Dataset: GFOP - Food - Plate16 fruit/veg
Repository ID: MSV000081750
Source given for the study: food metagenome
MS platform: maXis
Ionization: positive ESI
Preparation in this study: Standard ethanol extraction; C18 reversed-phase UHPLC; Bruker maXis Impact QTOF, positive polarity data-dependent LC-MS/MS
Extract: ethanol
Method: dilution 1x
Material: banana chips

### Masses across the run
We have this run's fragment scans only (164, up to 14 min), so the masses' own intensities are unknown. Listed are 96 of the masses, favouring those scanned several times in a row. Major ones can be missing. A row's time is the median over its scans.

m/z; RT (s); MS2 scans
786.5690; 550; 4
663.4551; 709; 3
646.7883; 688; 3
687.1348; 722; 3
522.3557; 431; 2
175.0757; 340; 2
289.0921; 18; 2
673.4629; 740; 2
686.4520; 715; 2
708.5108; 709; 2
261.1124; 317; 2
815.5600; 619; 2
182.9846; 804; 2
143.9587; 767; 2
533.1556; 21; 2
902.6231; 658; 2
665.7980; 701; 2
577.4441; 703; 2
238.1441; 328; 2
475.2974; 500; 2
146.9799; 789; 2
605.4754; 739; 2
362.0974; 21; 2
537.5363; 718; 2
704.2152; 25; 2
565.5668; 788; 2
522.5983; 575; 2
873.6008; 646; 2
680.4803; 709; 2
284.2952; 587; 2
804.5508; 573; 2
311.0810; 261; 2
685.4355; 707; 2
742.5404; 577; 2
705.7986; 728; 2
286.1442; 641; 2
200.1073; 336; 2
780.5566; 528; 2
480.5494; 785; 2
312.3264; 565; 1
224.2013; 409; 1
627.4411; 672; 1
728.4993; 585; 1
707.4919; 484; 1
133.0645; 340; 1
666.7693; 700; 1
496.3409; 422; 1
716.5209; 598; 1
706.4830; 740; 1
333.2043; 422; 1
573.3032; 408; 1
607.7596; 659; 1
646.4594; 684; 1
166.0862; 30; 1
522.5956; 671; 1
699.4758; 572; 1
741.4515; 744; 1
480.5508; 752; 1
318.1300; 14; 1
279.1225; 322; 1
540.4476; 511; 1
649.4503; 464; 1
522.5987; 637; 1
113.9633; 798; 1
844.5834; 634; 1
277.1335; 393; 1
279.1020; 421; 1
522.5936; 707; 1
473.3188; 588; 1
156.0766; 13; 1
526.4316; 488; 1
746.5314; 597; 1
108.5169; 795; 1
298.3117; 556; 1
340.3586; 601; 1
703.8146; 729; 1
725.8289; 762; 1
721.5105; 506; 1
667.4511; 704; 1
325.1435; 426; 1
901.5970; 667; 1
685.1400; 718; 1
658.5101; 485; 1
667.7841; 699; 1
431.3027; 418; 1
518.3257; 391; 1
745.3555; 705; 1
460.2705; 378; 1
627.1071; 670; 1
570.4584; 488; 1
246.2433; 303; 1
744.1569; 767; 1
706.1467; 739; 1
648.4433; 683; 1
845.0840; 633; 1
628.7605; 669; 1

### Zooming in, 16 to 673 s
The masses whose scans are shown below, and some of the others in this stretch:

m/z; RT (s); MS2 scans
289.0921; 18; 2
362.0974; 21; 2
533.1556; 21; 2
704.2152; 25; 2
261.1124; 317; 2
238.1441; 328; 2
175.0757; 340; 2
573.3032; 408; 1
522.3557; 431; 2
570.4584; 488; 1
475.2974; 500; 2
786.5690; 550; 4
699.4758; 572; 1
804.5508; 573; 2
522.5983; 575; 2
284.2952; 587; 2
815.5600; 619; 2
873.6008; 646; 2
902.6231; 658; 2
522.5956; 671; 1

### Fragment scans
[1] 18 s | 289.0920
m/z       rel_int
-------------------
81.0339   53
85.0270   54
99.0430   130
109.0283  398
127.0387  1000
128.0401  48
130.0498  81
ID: The ion is C12H17O8+. This scan alone may not settle the call. (p = 0.97).
Peak formulas, by exact mass: 81.0339: C5H5O+; 99.0430: C5H7O2+ (C7H10O6 lost); 109.0283: C6H5O2+ (C6H12O6 lost); 127.0387: C6H7O3+ (C6H10O5 lost)

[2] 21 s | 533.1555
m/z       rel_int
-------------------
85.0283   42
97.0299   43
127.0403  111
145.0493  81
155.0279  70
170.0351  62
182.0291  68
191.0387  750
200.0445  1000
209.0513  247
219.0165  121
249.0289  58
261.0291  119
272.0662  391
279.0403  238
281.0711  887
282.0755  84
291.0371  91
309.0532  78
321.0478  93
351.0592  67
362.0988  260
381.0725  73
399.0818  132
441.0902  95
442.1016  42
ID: Low-mass fragments fit 145.0493 C6H9O4+. Candidate ion formulas, none certain: C20H29N4O11S+ 0.20.

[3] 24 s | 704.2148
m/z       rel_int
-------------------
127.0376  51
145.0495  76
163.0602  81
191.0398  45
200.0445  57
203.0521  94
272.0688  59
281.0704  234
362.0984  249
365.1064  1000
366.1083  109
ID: Low-mass fragments fit 163.0602 C6H11O5+, 145.0495 C6H9O4+.

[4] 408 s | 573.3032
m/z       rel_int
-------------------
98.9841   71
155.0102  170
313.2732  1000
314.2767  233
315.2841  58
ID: Likely the lipid LPI 16:0 (C25H49O12P, [M+H]+). (p = 0.90).
Peak formulas, by exact mass: 98.9841: H4O4P+; 155.0102: C3H8O5P+; 313.2732: C19H37O3+

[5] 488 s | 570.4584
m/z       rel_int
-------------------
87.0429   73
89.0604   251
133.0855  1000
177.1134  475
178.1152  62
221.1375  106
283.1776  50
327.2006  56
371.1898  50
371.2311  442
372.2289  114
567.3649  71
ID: Likely formula C29H60O9 ([M+NH4]+, ion C29H64NO9+). This scan alone may not settle the call. (p = 0.86).
Candidates for C29H60O9 [M+NH4]+, with the chance of each: CCCCCCCCCCCC(C)OCCOCCOCCOCCOCCOCCOCCOCCO (0.22); CCCCCCCCCCCCCOCCOCCOCCOCCOCCOCCOCCOCCO (0.15); other (0.63)
Peak formulas, by exact mass: 87.0429: C4H7O2+; 89.0604: C4H9O2+; 133.0855: C6H13O3+; 221.1375: C10H21O5+; 327.2006: C14H31O8+

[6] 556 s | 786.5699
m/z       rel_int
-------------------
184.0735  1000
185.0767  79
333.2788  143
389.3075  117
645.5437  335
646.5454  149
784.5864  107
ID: Best ion formula, uncertain: C43H81NO9P+. (p = 0.83).
Peak formulas, by exact mass: 184.0735: C5H15NO4P+; 333.2788: C22H37O2+; 389.3075: C28H39N+•; 645.5437: C41H73O5+ (C2H8NO4P lost)

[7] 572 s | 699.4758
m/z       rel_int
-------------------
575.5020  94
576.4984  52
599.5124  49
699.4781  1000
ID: Best ion formula, uncertain: C37H71NaO8P+. The selected precursor is its M+2 isotope peak. (p = 0.51)

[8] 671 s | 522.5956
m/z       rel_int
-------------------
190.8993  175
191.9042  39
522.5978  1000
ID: Best ion formula, uncertain: C36H76N+. This scan alone may not settle the call.

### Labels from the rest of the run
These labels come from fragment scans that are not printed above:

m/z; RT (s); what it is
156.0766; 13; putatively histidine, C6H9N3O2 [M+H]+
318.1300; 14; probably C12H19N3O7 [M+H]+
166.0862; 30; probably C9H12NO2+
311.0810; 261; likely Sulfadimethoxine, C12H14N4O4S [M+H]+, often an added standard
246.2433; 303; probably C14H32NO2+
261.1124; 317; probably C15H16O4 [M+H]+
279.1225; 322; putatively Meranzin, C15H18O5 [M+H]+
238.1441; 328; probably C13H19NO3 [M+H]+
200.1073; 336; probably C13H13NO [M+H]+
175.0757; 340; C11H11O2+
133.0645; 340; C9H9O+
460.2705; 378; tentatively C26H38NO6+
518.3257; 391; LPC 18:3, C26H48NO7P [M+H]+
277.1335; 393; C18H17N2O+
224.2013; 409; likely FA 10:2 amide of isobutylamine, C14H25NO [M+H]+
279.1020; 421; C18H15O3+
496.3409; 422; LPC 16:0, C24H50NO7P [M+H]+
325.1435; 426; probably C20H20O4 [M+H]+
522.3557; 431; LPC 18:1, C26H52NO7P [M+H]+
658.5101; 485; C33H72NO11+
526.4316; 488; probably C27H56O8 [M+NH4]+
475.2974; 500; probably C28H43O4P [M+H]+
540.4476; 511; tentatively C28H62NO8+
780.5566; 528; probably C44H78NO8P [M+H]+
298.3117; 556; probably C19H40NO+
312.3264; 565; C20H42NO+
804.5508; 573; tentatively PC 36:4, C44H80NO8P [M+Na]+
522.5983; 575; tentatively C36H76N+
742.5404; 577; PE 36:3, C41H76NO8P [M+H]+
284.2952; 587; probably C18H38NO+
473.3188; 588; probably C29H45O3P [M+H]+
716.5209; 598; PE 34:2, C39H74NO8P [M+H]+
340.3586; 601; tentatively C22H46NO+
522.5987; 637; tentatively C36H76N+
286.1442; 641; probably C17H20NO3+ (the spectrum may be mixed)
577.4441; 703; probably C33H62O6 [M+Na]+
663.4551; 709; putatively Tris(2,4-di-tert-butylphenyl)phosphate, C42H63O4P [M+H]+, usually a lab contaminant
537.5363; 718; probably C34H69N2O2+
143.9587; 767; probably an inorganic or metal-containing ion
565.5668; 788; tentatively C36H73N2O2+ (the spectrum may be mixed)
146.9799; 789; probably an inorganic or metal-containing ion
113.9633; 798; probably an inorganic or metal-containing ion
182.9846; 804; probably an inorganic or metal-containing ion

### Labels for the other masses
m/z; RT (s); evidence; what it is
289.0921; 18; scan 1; probably C12H17O8+
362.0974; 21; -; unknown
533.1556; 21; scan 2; unknown
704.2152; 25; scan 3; unknown
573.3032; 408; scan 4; likely LPI 16:0, C25H49O12P [M+H]+
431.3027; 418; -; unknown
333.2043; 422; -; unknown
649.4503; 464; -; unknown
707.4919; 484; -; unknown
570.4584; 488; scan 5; probably C29H60O9 [M+NH4]+
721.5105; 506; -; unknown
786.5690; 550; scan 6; tentatively C43H81NO9P+
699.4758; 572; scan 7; perhaps an isotope peak of C37H71NaO8P+
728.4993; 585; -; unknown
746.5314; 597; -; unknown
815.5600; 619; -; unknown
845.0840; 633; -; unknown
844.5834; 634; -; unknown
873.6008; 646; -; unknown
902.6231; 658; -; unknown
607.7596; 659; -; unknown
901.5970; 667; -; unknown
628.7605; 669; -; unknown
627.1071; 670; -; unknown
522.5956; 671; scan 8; tentatively C36H76N+
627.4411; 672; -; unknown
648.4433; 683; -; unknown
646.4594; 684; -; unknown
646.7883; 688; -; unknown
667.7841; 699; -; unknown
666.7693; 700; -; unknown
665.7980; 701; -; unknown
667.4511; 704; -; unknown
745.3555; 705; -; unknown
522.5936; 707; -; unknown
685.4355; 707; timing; probably [M+Na]+ of the molecule that gives 663.4551 (putatively Tris(2,4-di-tert-butylphenyl)phosphate), usually a lab contaminant
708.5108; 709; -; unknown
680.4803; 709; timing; probably [M+NH4]+ of the molecule that gives 663.4551 (putatively Tris(2,4-di-tert-butylphenyl)phosphate), usually a lab contaminant
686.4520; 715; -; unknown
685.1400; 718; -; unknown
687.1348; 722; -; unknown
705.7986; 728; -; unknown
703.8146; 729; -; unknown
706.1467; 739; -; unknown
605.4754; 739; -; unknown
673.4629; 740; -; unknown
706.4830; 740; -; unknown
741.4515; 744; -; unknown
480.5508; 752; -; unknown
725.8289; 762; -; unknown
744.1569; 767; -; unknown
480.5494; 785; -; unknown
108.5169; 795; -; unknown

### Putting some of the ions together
- At 709 s, 3 masses probably come from one molecule, putatively Tris(2,4-di-tert-butylphenyl)phosphate (C42H63O4P), usually a lab contaminant: 663.4551 [M+H]+, 685.4355 [M+Na]+ and 680.4803 [M+NH4]+.